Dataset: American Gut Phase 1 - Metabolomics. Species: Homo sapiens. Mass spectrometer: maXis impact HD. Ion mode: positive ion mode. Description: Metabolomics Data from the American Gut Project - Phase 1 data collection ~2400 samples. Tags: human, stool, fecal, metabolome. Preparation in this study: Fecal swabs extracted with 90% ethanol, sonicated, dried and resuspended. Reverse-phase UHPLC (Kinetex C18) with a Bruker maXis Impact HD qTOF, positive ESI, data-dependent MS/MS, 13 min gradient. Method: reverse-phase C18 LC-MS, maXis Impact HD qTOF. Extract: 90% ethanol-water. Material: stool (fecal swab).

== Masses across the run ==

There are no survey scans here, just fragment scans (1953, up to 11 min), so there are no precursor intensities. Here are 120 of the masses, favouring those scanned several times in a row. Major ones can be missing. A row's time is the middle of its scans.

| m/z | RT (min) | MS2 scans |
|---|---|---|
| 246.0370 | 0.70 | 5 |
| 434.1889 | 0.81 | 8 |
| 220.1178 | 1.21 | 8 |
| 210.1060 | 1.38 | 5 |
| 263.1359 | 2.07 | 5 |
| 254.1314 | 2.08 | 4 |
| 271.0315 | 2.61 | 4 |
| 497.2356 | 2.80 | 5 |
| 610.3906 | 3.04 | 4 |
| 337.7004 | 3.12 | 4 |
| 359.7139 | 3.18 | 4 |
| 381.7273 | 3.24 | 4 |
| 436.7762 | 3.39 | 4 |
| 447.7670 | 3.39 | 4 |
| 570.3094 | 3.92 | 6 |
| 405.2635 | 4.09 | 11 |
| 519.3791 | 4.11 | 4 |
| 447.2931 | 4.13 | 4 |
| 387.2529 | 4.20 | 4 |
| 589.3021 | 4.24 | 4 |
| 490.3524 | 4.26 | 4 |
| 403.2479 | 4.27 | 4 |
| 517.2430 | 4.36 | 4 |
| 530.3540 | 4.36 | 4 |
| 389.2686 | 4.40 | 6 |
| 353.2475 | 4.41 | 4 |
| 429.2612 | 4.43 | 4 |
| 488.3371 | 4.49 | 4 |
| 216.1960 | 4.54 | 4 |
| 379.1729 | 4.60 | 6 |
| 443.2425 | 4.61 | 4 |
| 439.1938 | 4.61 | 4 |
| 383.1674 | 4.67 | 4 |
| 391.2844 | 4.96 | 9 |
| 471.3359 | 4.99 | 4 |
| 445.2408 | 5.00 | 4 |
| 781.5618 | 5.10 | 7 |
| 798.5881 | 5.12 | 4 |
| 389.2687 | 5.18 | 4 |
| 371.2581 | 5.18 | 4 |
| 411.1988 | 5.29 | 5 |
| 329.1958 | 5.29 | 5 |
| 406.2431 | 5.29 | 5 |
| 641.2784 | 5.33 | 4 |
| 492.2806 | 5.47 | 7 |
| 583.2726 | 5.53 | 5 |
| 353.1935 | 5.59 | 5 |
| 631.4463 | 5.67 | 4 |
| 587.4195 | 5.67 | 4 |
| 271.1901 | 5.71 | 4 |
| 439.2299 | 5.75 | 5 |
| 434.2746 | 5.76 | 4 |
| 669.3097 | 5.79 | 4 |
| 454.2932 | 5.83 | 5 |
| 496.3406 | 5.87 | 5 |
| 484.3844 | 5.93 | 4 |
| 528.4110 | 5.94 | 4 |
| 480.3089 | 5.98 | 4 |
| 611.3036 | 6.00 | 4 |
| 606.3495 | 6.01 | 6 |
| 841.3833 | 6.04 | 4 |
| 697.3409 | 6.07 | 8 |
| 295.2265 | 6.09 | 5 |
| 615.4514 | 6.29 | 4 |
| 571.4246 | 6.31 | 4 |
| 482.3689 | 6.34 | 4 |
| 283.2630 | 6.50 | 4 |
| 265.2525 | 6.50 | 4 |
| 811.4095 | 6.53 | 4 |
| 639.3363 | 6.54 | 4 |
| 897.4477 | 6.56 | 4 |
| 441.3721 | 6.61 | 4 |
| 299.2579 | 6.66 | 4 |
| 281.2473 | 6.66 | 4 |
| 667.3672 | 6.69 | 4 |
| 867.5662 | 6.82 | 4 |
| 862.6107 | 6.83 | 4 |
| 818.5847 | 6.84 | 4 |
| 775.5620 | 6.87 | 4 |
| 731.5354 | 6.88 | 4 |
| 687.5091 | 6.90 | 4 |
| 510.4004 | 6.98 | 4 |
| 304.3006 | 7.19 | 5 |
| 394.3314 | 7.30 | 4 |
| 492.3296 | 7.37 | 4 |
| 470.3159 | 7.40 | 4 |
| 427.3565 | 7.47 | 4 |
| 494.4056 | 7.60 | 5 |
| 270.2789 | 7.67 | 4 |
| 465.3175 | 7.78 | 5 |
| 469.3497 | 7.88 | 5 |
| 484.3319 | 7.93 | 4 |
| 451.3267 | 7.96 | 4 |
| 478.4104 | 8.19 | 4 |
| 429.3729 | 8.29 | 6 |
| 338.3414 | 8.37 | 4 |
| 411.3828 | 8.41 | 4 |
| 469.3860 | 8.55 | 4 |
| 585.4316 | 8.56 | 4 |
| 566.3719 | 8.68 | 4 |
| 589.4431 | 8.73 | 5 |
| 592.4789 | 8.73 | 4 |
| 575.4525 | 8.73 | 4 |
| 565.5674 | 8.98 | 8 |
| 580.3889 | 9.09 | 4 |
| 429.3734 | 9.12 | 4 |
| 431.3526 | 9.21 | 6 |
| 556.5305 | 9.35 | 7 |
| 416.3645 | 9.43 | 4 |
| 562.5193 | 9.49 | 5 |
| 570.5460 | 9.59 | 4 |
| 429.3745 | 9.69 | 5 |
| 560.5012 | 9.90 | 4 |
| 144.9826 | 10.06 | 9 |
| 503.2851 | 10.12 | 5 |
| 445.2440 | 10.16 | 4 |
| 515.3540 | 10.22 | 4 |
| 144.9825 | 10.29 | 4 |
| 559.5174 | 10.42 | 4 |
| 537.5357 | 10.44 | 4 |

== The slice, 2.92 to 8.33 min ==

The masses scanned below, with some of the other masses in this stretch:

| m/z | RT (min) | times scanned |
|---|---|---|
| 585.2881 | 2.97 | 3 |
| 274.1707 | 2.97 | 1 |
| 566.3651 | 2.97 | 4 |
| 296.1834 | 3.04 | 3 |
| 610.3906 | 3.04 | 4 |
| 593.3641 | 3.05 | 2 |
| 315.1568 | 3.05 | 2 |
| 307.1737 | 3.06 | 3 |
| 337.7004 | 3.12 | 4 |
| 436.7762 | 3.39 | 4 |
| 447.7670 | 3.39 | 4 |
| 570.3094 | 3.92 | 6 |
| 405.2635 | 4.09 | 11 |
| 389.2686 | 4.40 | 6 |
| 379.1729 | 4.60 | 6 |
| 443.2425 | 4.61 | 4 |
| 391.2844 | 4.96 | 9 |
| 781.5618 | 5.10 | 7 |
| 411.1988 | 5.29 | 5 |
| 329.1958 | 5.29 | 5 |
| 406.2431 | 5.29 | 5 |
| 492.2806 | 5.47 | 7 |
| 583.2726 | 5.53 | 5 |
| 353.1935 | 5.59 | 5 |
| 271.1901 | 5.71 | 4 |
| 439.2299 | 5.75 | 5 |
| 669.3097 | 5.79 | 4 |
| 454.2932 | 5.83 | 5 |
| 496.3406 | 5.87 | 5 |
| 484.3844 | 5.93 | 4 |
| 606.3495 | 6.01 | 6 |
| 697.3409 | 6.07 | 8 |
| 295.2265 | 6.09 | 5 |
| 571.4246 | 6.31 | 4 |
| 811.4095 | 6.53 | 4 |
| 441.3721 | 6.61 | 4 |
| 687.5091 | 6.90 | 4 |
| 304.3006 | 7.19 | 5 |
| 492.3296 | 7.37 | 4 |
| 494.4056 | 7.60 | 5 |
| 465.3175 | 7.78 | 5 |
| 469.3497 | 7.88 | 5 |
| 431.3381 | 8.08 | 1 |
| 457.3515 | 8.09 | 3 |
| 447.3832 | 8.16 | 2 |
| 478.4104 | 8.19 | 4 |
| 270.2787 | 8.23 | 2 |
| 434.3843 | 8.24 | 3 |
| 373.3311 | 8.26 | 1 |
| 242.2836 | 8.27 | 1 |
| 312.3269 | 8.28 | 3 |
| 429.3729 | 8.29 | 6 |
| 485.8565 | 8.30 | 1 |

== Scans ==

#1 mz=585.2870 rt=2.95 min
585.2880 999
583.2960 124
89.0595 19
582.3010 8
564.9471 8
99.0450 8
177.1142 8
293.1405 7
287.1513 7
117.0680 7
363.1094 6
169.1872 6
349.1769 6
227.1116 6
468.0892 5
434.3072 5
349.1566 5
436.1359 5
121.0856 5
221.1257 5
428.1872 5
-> Best ion formula, uncertain: C24H50KO13+. A better scan would help confirm this.

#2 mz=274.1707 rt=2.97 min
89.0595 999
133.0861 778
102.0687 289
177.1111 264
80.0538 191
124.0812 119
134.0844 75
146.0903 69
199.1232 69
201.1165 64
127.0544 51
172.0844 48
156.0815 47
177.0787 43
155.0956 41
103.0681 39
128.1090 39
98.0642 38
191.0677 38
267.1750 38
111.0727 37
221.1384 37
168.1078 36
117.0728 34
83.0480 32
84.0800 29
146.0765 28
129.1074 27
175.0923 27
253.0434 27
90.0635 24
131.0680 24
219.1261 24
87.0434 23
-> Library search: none. Formula: undetermined.

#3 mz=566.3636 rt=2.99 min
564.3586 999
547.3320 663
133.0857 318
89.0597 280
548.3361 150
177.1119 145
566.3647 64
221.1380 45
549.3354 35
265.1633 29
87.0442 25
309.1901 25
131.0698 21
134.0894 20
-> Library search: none. Formula: undetermined. Small ions: 89.0597 C4H9O2+. Commonly read as 89.0597 (polyethylene glycol unit), though other structures fit.

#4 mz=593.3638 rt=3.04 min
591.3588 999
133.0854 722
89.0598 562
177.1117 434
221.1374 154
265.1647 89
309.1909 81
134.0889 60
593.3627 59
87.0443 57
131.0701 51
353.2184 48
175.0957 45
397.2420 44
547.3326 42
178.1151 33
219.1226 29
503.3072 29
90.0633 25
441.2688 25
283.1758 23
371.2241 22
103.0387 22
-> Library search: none. Formula: undetermined. Small ions: 131.0701 C6H11O3+, 89.0598 C4H9O2+, 87.0443 C4H7O2+. Commonly read as 89.0598 (polyethylene glycol unit), though other structures fit.

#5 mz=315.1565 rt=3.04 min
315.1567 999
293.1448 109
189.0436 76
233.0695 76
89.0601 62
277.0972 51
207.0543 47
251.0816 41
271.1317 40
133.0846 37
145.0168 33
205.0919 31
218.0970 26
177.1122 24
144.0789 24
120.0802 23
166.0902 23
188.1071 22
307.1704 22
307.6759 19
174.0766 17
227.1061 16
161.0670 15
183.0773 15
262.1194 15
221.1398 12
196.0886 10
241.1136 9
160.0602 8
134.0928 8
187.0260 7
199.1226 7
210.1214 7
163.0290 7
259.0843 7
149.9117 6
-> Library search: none. Formula: undetermined. Small ions: 160.0602 C6H10NO4+, 120.0802 C8H10N+, 89.0601 C4H9O2+. Commonly read as 120.0802 (phenylalanine immonium), 89.0601 (polyethylene glycol unit), though other structures fit.

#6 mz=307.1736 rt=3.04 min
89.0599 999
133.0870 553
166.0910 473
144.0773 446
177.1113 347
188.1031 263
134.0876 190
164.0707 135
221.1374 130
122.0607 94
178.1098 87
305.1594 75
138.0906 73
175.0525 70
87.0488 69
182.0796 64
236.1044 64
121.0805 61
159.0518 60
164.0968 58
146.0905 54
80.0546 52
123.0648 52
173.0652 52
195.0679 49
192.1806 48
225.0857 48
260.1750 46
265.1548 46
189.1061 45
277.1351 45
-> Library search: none. Formula: undetermined. Small ions: 123.0648 C4H11O4+, 89.0599 C4H9O2+. Commonly read as 89.0599 (polyethylene glycol unit), though other structures fit.

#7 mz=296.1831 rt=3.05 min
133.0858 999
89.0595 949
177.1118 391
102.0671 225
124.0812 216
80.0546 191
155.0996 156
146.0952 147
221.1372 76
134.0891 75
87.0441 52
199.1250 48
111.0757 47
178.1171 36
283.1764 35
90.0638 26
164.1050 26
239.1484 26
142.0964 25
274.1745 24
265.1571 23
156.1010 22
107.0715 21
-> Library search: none. Formula: undetermined. Small ions: 89.0595 C4H9O2+, 87.0441 C4H7O2+. Commonly read as 89.0595 (polyethylene glycol unit), though other structures fit.

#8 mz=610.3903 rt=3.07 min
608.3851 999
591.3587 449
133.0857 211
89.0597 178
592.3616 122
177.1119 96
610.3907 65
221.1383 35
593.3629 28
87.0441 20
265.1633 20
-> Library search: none. Formula: undetermined. Small ions: 89.0597 C4H9O2+. Commonly read as 89.0597 (polyethylene glycol unit), though other structures fit.

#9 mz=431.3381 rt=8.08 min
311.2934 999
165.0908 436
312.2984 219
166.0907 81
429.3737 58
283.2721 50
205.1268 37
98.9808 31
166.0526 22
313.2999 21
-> Tentatively Sorbitan stearate, CCCCCCCCCCCCCCCCCC(=O)OCC(O)C1OCC(O)C1O or a related isomer (C24H46O6, [M+H]+).
Peaks:
- 165.0908 C10H13O2+
- 311.2934 C20H39O2+

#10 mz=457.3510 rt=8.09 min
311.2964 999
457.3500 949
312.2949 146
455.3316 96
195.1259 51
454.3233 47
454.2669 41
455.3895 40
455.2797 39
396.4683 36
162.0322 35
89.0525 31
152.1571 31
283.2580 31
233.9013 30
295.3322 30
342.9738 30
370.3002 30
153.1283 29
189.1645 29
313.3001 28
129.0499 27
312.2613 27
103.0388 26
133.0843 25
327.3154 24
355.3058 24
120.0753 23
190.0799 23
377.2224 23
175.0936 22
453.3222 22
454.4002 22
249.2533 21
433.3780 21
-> Best ion formula, uncertain: C26H49O6+. A better scan would help confirm this.

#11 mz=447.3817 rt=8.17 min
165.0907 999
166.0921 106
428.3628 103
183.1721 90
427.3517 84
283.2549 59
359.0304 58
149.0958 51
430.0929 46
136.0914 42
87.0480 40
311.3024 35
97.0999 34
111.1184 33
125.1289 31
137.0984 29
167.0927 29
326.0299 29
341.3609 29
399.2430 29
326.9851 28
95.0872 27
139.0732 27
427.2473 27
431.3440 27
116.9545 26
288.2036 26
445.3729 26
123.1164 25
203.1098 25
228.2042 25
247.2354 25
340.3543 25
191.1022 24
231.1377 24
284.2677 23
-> Best ion formula, uncertain: C29H51O3+.
Candidates for C29H50O3 [M+H]+, with the chance of each:
- 13-hydroxy-alpha-tocopherol, Cc1c(C)c2c(c(C)c1O)CCC(C)(CCCC(C)CCCC(C)CCCC(C)CO)O2 (0.11)
- Cc1c(C)c2c(c(C)c1O)CCC(C)(CCCC(C)CC(O)CC(C)CCCC(C)C)O2 (0.09)
- something else (0.80)
Peaks:
- 149.0958 C10H13O+
- 165.0907 C10H13O2+
- 428.3628 C29H48O2+•

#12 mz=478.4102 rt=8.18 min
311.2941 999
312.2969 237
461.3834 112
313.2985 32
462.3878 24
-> Ion formula C26H56NO6+; adduct and structure open. Some main peaks are unassigned, so the spectrum may be mixed.

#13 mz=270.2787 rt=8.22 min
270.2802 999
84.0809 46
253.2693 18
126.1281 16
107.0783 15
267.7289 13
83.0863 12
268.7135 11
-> Ion C17H36NO+, likely [M+H]+ of C17H35NO; structure open.
Candidates for C17H35NO [M+H]+, with the chance of each:
- 3-(tetradec-1-enylamino)propan-1-ol, CCCCCCCCCCCCC=CNCCCO (0.12)
- something else (0.88)
Peaks:
- 83.0863 C6H11+
- 84.0809 C5H10N+
- 126.1281 C8H16N+
- 270.2802 C17H36NO+ precursor

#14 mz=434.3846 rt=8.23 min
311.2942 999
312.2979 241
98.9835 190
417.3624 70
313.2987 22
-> Ion formula C24H52NO5+; adduct and structure open. Some main peaks are unassigned, so the spectrum may be mixed.

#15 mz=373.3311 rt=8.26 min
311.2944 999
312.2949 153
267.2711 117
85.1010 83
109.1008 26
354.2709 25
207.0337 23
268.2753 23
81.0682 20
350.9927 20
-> Best ion formula, uncertain: C22H45O4+. A better scan would help confirm this.
Candidates for C22H44O4 [M+H]+, with the chance of each:
- 2-(2-hydroxyethoxy)ethyl octadecanoate, CCCCCCCCCCCCCCCCCC(=O)OCCOCCO (0.31)
- 2-(2-hydroxyethoxy)ethyl 16-methylheptadecanoate, CC(C)CCCCCCCCCCCCCCC(=O)OCCOCCO (0.11)
- 2-(2-hydroxyethoxy)ethyl 2-octyldecanoate, CCCCCCCCC(CCCCCCCC)C(=O)OCCOCCO (0.03)
- something else (0.55)
Peaks:
- 85.1010 C6H13+
- 311.2944 C20H39O2+ loss of C2H6O2

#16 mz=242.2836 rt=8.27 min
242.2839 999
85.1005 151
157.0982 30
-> Ion formula C16H36N+; adduct and structure open. Class: Organonitrogen compounds. A better scan would help confirm this.
Peaks:
- 85.1005 C6H13+
- 242.2839 C16H36N+ precursor

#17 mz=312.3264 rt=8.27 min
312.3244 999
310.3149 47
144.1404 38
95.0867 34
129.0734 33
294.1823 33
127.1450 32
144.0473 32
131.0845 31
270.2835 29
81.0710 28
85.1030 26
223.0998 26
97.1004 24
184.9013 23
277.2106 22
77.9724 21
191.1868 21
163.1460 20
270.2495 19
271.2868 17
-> Ion formula C20H42NO+; adduct and structure open. A better scan would help confirm this.

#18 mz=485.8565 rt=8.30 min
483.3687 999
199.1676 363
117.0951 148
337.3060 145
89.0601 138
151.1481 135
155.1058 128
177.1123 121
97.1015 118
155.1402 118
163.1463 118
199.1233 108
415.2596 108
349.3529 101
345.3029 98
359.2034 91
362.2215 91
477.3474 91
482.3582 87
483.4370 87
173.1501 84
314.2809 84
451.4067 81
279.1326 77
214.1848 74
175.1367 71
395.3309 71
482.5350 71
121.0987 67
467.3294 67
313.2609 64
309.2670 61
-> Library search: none. Formula: undetermined. Small ions: 151.1481 C11H19+, 97.1015 C7H13+, 89.0601 C4H9O2+.

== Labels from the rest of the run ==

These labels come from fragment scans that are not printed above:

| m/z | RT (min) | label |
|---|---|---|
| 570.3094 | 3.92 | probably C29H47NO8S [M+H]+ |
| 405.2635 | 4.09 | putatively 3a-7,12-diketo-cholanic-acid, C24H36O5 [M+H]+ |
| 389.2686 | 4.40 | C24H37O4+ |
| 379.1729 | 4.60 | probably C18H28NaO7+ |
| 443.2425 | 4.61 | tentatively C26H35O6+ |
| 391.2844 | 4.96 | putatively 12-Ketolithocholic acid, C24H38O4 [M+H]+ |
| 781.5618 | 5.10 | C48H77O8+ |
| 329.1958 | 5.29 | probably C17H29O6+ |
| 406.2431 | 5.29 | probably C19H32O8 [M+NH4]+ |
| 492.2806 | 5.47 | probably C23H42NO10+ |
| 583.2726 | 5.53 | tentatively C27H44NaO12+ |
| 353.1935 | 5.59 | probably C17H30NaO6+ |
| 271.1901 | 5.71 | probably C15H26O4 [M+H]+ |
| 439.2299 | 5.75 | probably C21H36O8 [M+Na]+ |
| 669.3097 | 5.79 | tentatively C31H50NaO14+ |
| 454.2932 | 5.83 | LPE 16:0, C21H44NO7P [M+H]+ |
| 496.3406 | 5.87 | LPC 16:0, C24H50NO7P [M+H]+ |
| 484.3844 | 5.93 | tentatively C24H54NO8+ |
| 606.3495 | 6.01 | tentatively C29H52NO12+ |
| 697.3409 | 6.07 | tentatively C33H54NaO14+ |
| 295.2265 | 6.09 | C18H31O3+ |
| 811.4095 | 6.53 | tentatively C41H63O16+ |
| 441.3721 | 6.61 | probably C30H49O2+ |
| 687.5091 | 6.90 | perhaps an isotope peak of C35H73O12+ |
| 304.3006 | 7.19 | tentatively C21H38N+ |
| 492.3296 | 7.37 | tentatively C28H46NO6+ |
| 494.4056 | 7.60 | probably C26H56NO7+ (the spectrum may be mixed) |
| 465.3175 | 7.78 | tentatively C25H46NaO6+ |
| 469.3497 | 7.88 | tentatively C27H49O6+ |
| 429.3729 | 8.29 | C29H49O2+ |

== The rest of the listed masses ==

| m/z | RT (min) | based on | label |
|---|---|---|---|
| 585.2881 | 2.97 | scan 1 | tentatively C24H50KO13+, in a PEG-type series, so probably a contaminant |
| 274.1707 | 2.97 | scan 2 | unknown |
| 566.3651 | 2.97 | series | probably an ethoxylated polymer, in a series 44.026 Da apart in neutral mass |
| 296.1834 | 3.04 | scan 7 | unknown |
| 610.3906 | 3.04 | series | probably an ethoxylated polymer, in a series 44.026 Da apart in neutral mass |
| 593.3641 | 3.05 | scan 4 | unknown |
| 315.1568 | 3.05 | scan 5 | unknown |
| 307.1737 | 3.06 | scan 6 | unknown |
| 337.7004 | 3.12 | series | probably an ethoxylated polymer, in a series 44.026 Da apart in neutral mass |
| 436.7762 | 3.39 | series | probably an ethoxylated polymer, in a series 44.026 Da apart in neutral mass |
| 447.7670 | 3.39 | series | probably an ethoxylated polymer, in a series 44.026 Da apart in neutral mass |
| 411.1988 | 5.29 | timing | probably [M+Na]+ of the molecule that gives 406.2431 (C19H32O8) |
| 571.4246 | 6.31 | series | probably an ethoxylated polymer, in a series 44.026 Da apart in neutral mass |
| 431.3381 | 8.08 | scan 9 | tentatively Sorbitan stearate or an isomer, C24H46O6 [M+H]+, usually a lab contaminant |
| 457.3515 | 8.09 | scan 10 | tentatively C26H49O6+ |
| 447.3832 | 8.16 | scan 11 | tentatively C29H51O3+ |
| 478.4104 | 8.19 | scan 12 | probably C26H56NO6+ (the spectrum may be mixed) |
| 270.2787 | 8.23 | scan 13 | probably C17H35NO [M+H]+ |
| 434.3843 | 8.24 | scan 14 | probably C24H52NO5+ (the spectrum may be mixed) |
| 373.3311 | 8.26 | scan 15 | tentatively C22H45O4+ |
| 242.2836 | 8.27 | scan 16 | probably C16H36N+ |
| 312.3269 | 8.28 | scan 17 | probably C20H42NO+ |
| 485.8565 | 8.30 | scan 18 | unknown |

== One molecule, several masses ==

- At 5.29 min, 2 masses probably come from one molecule, C19H32O8: 406.2431 [M+NH4]+ and 411.1988 [M+Na]+.